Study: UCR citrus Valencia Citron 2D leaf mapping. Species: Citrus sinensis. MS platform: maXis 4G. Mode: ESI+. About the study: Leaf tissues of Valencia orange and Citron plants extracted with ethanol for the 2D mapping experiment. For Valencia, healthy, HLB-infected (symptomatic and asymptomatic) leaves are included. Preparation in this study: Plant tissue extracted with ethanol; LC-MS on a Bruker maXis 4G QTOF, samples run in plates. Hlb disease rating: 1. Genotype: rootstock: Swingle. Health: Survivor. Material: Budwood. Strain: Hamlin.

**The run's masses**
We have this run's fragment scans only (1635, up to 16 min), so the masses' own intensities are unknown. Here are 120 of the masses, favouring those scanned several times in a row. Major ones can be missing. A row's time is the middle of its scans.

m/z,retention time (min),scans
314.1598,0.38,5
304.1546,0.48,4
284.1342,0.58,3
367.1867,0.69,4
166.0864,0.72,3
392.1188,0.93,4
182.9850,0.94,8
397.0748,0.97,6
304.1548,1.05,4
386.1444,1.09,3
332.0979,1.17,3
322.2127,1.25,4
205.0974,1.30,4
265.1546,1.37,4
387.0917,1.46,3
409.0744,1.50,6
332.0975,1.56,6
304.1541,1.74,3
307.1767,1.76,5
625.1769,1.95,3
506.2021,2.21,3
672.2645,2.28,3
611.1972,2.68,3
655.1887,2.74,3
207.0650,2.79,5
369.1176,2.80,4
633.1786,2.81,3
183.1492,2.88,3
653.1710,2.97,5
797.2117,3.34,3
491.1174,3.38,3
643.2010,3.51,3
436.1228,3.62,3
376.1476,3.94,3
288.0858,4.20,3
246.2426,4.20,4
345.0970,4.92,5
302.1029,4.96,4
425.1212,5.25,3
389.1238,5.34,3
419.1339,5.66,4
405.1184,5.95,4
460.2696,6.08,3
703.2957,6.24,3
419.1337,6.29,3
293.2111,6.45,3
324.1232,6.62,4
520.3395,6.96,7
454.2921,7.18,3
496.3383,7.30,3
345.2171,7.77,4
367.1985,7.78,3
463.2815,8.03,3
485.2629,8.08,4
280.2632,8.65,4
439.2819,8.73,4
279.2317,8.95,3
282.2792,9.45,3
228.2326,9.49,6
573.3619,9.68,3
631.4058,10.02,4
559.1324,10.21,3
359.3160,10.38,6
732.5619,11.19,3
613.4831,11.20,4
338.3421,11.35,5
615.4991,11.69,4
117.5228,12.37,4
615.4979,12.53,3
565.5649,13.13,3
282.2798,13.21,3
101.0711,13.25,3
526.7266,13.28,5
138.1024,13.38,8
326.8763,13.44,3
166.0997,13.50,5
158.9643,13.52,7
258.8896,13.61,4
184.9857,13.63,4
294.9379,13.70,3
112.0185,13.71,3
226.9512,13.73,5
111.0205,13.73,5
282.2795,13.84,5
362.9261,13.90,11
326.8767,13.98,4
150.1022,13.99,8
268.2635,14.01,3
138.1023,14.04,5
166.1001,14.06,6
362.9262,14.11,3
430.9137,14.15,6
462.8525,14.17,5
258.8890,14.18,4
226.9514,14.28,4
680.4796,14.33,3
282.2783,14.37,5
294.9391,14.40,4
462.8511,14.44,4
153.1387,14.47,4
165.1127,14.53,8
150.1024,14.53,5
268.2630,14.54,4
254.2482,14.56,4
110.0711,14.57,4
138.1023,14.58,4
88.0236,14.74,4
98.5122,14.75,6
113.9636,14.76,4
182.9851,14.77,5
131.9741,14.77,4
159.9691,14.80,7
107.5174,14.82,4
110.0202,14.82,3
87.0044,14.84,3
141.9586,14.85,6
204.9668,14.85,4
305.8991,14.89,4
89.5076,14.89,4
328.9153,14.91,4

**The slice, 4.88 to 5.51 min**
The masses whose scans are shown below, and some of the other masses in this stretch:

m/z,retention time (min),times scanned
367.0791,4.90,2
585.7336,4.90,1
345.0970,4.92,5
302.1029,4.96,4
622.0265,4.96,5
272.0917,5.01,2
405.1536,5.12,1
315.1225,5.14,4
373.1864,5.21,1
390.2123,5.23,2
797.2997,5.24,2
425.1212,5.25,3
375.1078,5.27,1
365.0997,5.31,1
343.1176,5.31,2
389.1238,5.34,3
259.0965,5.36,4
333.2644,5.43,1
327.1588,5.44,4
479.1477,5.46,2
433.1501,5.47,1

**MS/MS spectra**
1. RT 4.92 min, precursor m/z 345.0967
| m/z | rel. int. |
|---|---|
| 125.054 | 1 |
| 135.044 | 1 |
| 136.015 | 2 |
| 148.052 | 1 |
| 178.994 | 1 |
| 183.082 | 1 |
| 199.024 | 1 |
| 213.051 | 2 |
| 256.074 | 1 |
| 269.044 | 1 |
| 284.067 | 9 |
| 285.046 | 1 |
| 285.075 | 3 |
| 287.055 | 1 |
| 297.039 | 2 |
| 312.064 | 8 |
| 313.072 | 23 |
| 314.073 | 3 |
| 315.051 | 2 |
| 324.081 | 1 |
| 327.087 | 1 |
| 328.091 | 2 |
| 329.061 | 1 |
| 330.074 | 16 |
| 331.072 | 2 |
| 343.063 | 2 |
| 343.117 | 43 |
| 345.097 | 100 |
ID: The ion is C18H17O7+. Confidence 1.00. Class: Flavonoids.
Peak assignments: 285.075 = C16H13O5+ loss of C2H4O2; 297.039 = C16H9O6+; 313.072 = C17H13O6+ loss of CH4O; 315.051 = C16H11O7+ loss of C2H6; 345.097 = precursor

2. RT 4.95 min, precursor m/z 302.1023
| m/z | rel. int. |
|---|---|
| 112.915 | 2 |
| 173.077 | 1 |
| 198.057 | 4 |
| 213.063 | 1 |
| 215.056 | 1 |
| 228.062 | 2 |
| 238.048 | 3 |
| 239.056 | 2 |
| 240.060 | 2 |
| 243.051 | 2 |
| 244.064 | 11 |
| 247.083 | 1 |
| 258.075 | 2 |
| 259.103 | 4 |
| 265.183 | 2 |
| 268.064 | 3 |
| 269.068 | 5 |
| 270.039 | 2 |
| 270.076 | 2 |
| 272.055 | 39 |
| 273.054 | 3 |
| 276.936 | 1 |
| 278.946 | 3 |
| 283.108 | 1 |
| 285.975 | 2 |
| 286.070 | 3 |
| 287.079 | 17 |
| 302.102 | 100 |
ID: Ion C16H16NO5+, likely [M+H]+ of C16H15NO5; structure open. Confidence 0.95. Class: Quinolines and derivatives.
Peak assignments: 238.048 = C14H8NO3+; 258.075 = C14H12NO4+ loss of C2H4O; 270.076 = C15H12NO4+ loss of CH4O; 272.055 = C14H10NO5+ loss of C2H6; 286.070 = C15H12NO5+ loss of CH4; 302.102 = precursor

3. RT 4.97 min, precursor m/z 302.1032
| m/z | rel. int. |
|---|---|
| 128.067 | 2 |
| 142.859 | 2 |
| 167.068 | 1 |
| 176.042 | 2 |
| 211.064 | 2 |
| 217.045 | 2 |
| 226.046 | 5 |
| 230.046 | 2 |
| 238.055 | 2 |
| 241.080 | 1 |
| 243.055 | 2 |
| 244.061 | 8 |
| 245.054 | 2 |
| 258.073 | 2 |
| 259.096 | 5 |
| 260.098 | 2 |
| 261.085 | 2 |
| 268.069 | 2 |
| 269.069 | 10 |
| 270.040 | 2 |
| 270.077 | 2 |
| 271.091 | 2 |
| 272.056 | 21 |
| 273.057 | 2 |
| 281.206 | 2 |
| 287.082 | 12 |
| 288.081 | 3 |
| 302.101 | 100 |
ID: Ion C16H16NO5+, likely [M+H]+ of C16H15NO5; structure open. Confidence 0.88. Class: Quinolines and derivatives.
Peak assignments: 230.046 = C12H8NO4+ loss of C4H8O; 244.061 = C13H10NO4+ loss of C3H6O; 259.096 = C15H15O4+ loss of HNCO; 270.077 = C15H12NO4+ loss of CH4O; 272.056 = C14H10NO5+ loss of C2H6; 302.101 = precursor
Candidates for C16H15NO5 [M+H]+, with the chance of each: Citrusinine I, COc1cc(O)c2c(=O)c3cccc(O)c3n(C)c2c1OC (14%); 1,5-dihydroxy-2,3-dimethoxy-10-methyl-9-acridone, COc1cc2c(c(O)c1OC)c(=O)c1cccc(O)c1n2C (11%); Citpressine I, COc1cc(O)c2c(=O)c3ccc(O)c(OC)c3n(C)c2c1 (6%); 3,5-dihydroxy-1,4-dimethoxy-10-methylacridin-9-one, COc1cc(O)c(OC)c2c1c(=O)c1cccc(O)c1n2C (3%); something else (66%)

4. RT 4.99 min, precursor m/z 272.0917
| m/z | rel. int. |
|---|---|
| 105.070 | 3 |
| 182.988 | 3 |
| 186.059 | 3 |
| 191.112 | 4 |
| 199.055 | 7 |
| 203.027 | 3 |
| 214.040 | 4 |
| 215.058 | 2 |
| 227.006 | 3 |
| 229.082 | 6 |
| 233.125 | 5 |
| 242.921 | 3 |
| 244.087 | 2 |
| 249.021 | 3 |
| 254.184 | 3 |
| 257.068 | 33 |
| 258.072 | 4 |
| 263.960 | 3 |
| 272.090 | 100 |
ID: Ion C15H14NO4+, likely [M+H]+ of C15H13NO4; structure open. This scan alone may not settle the call. Confidence 0.72.
Peak assignments: 105.070 = C8H9+; 272.090 = precursor
Candidates for C15H13NO4 [M+H]+, with the chance of each: 2-(3,4-dimethoxyphenyl)-1,3-benzoxazol-6-ol, COc1ccc(-c2nc3ccc(O)cc3o2)cc1OC (11%); Pummeline, COc1cc(O)c2c(=O)c3ccc(O)cc3n(C)c2c1 (6%); something else (83%)

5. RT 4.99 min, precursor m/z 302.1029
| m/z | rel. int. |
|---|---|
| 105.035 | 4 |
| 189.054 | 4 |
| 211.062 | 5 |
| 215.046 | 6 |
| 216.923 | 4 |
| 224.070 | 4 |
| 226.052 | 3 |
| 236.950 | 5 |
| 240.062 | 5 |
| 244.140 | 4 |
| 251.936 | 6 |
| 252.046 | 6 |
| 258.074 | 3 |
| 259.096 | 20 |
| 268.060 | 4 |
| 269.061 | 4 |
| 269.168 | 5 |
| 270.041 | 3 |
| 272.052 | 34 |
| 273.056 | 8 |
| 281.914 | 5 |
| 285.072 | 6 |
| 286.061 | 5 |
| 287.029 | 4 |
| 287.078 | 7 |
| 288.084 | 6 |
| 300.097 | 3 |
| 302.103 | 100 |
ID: Ion C16H16NO5+, likely [M+H]+ of C16H15NO5; structure open.

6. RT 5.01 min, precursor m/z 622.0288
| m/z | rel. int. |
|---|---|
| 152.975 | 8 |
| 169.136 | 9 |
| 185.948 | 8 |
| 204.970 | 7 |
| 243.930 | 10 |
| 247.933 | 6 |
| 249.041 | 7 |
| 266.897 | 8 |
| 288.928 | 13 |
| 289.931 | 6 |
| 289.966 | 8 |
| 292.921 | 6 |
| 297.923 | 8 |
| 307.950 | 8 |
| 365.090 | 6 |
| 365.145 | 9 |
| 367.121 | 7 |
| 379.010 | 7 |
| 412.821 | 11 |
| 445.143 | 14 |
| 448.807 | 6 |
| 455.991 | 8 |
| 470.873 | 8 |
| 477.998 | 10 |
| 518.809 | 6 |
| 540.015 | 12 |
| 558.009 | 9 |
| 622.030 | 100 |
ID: Mass differences fit CH2O2 + H2O to 558.009, C12H20O10 to 297.923.

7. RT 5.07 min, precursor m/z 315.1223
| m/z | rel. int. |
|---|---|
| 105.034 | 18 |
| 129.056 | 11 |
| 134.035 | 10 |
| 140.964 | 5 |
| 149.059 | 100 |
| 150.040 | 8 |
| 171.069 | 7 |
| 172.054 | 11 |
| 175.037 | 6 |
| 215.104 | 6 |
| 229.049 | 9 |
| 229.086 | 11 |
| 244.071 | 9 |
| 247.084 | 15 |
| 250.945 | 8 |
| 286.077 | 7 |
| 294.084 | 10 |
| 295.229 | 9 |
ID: [M+H]+ of C18H18O5, probably Diethylene glycol dibenzoate, O=C(OCCOCCOC(=O)c1ccccc1)c1ccccc1. Confidence 0.81.
Peak assignments: 105.034 = C7H5O+ benzoyl; 149.059 = C9H9O2+; 229.049 = C13H9O4+ loss of C5H10O; 229.086 = C14H13O3+ loss of C4H6O2
Candidates for C18H18O5 [M+H]+, with the chance of each: Diethylene glycol dibenzoate, O=C(OCCOCCOC(=O)c1ccccc1)c1ccccc1 (81%); something else (19%)

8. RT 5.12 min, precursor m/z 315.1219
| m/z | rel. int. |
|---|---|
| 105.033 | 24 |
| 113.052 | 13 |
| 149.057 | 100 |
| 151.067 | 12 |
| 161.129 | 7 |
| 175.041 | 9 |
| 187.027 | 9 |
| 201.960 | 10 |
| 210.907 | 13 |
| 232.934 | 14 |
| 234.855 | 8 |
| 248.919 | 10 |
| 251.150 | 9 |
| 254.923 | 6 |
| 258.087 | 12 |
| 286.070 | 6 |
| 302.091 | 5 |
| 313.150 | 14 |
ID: Ion formula probably C18H19O5+. Much of the strong signal is not assigned to this ion.

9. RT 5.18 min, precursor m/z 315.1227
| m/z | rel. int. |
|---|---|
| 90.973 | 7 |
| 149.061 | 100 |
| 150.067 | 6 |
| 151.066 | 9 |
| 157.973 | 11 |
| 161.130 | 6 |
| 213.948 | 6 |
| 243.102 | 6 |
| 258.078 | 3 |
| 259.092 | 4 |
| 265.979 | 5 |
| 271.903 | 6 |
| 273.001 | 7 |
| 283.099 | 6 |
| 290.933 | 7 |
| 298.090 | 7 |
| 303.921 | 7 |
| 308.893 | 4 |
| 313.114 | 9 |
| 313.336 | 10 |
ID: Ion C18H19O5+, likely [M+H]+ of C18H18O5; structure open. This scan alone may not settle the call. Confidence 0.74.
Peak assignments: 149.061 = C9H9O2+; 243.102 = C15H15O3+ loss of C3H4O2; 283.099 = C17H15O4+ loss of CH4O
Candidates for C18H18O5 [M+H]+, with the chance of each: Diethylene glycol dibenzoate, O=C(OCCOCCOC(=O)c1ccccc1)c1ccccc1 (23%); something else (77%)

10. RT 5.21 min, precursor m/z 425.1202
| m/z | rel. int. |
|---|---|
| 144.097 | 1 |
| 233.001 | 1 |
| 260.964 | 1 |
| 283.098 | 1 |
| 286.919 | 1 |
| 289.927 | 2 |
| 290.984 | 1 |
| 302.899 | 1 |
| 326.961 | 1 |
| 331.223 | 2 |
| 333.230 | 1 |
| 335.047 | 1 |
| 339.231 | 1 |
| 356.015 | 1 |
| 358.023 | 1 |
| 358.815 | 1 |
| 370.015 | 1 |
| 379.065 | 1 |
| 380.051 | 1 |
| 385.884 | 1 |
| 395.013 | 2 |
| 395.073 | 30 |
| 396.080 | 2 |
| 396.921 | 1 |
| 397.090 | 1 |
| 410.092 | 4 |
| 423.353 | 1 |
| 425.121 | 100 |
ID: [M+Na]+ of C21H22O8; a weak lead is Nobiletin, COc1ccc(-c2cc(=O)c3c(OC)c(OC)c(OC)c(OC)c3o2)cc1OC or something close to it. Confidence 0.61. Class: Flavonoids. This scan alone may not settle the call.
Peak assignments: 395.073 = C19H16NaO8+ loss of C2H6; 425.121 = precursor
Candidates for C21H22O8 [M+Na]+, with the chance of each: Nobiletin, COc1ccc(-c2cc(=O)c3c(OC)c(OC)c(OC)c(OC)c3o2)cc1OC (10%); COc1ccc(OC)c(-c2cc(=O)c3c(OC)c(OC)c(OC)c(OC)c3o2)c1 (5%); Hexamethylquercetagetin, COc1ccc(-c2oc3cc(OC)c(OC)c(OC)c3c(=O)c2OC)cc1OC (4%); something else (81%)

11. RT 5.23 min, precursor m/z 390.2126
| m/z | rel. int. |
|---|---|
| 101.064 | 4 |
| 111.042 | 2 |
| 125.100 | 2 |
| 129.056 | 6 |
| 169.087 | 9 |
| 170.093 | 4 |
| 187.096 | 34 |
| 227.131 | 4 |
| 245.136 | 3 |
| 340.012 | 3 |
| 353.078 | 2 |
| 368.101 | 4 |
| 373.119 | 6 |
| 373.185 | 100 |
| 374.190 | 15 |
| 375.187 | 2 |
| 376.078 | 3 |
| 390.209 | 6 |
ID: Ion C18H32NO8+, likely [M+NH4]+ of C18H28O8; structure open. Confidence 0.97.
Peak assignments: 129.056 = C6H9O3+; 169.087 = C9H13O3+; 187.096 = C9H15O4+; 373.185 = C18H29O8+ loss of NH3; 390.209 = precursor
Candidates for C18H28O8 [M+NH4]+, with the chance of each: O=C1CCCCC(=O)OCCCOC(=O)CCCCC(=O)OCCCO1 (in silico) (9%); CC1COC(=O)CCCCC(=O)OC(C)COC(=O)CCCCC(=O)O1 (in silico) (5%); CC1COC(=O)CCCCC(=O)OCC(C)OC(=O)CCCCC(=O)O1 (in silico) (3%); something else (83%)

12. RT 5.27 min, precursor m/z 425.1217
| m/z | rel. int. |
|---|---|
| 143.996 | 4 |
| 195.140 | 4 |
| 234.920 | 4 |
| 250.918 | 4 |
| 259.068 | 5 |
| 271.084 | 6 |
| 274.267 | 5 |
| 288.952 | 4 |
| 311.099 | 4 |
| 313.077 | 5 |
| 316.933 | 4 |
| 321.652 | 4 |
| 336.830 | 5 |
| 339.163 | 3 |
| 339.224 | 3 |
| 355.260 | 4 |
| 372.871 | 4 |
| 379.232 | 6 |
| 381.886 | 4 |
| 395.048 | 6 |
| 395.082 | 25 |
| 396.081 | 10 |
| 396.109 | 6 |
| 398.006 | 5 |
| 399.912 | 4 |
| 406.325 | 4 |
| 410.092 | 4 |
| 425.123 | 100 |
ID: The ion is C21H22NaO8+. This scan alone may not settle the call.

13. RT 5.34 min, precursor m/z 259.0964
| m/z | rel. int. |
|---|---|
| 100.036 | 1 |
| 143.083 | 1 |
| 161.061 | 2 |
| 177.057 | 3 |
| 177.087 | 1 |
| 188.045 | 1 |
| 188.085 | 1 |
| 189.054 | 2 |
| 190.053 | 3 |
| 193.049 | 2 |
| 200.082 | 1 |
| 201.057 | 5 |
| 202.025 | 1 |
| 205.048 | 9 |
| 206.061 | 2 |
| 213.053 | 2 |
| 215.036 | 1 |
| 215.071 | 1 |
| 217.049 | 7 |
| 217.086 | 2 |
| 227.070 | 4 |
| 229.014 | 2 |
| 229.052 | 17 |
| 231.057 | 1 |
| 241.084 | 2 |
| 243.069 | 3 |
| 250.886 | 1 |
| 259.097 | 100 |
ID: Ion C15H15O4+, likely [M+H]+ of C15H14O4; structure open.

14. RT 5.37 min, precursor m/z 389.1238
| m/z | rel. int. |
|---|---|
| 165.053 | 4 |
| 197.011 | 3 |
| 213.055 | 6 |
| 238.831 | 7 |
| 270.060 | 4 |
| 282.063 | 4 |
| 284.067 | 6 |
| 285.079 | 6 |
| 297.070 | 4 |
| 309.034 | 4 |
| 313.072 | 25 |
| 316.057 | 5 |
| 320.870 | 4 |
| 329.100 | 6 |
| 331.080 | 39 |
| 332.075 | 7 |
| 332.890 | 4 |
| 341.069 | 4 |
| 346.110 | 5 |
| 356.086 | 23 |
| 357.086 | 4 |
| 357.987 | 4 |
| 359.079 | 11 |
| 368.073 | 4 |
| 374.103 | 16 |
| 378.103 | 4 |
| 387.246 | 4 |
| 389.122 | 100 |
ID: [M+H]+ of C20H20O8; a weak lead is Artemetin, COc1ccc(-c2oc3cc(OC)c(OC)c(O)c3c(=O)c2OC)cc1OC or something close to it. Confidence 0.55. Class: Flavonoids.
Peak assignments: 165.053 = C9H9O3+; 213.055 = C13H9O3+; 313.072 = C17H13O6+ loss of C3H8O2; 329.100 = C18H17O6+ loss of C2H4O2; 331.080 = C17H15O7+ loss of C3H6O; 359.079 = C18H15O8+ loss of C2H6; 389.122 = precursor
Candidates for C20H20O8 [M+H]+, with the chance of each: Artemetin, COc1ccc(-c2oc3cc(OC)c(OC)c(O)c3c(=O)c2OC)cc1OC (10%); 5-Hydroxyauranetin, COc1ccc(-c2oc3c(OC)c(OC)c(OC)c(O)c3c(=O)c2OC)cc1 (7%); something else (83%)

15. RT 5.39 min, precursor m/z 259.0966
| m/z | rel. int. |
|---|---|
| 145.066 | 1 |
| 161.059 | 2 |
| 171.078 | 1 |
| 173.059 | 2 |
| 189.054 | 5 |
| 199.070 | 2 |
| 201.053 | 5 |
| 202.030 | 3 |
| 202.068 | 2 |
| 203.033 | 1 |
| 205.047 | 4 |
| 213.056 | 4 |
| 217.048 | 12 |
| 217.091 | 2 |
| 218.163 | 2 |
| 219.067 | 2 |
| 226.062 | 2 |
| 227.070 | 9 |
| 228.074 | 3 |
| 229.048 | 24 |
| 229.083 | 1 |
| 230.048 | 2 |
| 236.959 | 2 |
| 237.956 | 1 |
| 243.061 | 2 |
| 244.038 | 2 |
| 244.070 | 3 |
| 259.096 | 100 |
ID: Ion C15H15O4+, likely [M+H]+ of C15H14O4; structure open. Confidence 0.88.
Peak assignments: 161.059 = C10H9O2+ loss of C5H6O2; 173.059 = C11H9O2+ loss of C4H6O2; 189.054 = C11H9O3+ loss of C4H6O; 201.053 = C12H9O3+ loss of C3H6O; 213.056 = C13H9O3+ loss of C2H6O; 217.048 = C12H9O4+ loss of C3H6; 219.067 = C12H11O4+ loss of C3H4; 227.070 = C14H11O3+ loss of CH4O; 229.048 = C13H9O4+ loss of C2H6; 259.096 = precursor
Candidates for C15H14O4 [M+H]+, with the chance of each: Xanthoxyletin, COc1c2c(cc3oc(=O)ccc13)OC(C)(C)C=C2 (24%); 5-Methoxyseselin, COc1cc2c(c3oc(=O)ccc13)C=CC(C)(C)O2 (7%); something else (69%)

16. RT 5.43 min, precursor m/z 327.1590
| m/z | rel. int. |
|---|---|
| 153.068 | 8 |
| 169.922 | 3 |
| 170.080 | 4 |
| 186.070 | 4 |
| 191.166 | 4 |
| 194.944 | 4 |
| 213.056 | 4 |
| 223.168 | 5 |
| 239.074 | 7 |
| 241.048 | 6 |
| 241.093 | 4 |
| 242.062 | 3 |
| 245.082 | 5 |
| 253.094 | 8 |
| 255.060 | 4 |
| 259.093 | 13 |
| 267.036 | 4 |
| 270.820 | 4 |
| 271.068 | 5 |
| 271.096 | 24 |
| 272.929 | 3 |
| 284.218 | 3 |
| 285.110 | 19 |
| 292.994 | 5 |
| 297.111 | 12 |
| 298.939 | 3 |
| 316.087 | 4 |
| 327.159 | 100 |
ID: Ion formula probably C20H23O4+.

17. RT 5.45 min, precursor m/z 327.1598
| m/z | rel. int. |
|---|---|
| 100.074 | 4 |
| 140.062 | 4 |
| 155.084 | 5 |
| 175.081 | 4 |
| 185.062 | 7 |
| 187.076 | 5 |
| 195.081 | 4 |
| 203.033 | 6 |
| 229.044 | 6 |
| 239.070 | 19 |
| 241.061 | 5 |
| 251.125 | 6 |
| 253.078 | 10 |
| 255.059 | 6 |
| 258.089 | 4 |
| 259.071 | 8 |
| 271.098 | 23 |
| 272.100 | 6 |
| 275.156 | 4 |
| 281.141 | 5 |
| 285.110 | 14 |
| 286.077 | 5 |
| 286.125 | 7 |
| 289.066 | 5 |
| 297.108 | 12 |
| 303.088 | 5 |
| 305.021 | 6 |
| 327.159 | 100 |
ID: Ion formula probably C20H23O4+.

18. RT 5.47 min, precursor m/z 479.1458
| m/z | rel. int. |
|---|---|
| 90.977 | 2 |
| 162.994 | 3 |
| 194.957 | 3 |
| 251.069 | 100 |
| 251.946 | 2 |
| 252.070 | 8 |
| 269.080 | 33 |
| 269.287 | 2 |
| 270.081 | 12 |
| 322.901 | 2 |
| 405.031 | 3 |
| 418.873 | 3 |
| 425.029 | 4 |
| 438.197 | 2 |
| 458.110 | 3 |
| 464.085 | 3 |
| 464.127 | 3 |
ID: Ion formula probably C28H24NaO6+. This scan alone may not settle the call. Confidence 0.90.

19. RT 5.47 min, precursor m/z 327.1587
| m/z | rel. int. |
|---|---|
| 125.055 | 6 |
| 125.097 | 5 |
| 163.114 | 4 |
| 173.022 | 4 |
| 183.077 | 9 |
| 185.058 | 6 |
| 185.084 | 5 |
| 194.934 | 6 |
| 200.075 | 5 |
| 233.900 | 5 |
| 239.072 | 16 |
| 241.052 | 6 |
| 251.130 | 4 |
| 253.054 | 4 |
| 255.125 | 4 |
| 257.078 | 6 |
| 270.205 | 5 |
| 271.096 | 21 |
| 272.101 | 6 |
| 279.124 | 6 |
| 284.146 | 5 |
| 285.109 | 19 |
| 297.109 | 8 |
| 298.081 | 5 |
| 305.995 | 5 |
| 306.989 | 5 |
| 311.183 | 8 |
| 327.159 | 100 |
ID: Ion C20H23O4+, likely [M+H]+ of C20H22O4; structure open.

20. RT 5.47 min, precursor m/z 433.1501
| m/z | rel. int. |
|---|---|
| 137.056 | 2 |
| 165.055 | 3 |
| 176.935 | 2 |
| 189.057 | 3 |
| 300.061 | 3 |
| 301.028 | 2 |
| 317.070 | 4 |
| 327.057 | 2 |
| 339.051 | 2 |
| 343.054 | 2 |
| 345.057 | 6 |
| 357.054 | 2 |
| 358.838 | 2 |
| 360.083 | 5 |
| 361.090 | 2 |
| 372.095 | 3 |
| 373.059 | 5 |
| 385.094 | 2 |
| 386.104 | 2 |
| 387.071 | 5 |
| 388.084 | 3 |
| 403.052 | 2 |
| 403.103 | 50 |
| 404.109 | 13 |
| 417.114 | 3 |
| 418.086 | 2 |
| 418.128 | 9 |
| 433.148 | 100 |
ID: Ion C22H25O9+, likely [M+H]+ of C22H24O9; structure open. Confidence 0.90. Class: Flavonoids.
Peak assignments: 165.055 = C9H9O3+; 345.057 = C17H13O8+ loss of C5H12O; 385.094 = C20H17O8+; 403.103 = C20H19O9+ loss of C2H6; 433.148 = precursor

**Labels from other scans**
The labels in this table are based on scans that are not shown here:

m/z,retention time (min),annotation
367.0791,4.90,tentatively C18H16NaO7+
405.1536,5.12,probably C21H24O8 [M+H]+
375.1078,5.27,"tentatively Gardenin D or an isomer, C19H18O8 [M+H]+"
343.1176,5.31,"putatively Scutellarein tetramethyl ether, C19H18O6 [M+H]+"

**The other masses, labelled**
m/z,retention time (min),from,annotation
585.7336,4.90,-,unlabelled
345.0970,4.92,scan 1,C18H17O7+
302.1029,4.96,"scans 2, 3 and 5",probably C16H15NO5 [M+H]+
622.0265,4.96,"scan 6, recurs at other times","unlabelled (perhaps background, or a peak's tail)"
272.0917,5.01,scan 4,probably C15H13NO4 [M+H]+
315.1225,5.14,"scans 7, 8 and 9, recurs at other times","likely Diethylene glycol dibenzoate, C18H18O5 [M+H]+, usually a lab contaminant (perhaps background, or a peak's tail)"
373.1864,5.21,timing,probably [M+H]+ of the molecule that gives 390.2123 (C18H28O8)
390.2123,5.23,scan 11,probably C18H28O8 [M+NH4]+
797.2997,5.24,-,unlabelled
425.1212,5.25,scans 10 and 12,"tentatively Nobiletin or an isomer, C21H22O8 [M+Na]+"
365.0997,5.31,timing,probably [M+Na]+ of the molecule that gives 343.1176 (putatively Scutellarein tetramethyl ether)
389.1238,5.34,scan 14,"tentatively Artemetin or an isomer, C20H20O8 [M+H]+"
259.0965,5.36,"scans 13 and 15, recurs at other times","probably C15H14O4 [M+H]+ (perhaps background, or a peak's tail)"
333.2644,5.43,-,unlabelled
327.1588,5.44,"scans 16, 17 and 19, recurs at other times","probably C20H22O4 [M+H]+ (perhaps background, or a peak's tail)"
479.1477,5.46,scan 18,tentatively C28H24NaO6+
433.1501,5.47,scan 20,probably C22H24O9 [M+H]+

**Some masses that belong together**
- At 5.23 min, 2 masses probably come from one molecule, C18H28O8: 390.2123 [M+NH4]+ and 373.1864 [M+H]+.
- At 5.31 min, 2 masses probably come from one molecule, putatively Scutellarein tetramethyl ether (C19H18O6): 343.1176 [M+H]+ and 365.0997 [M+Na]+.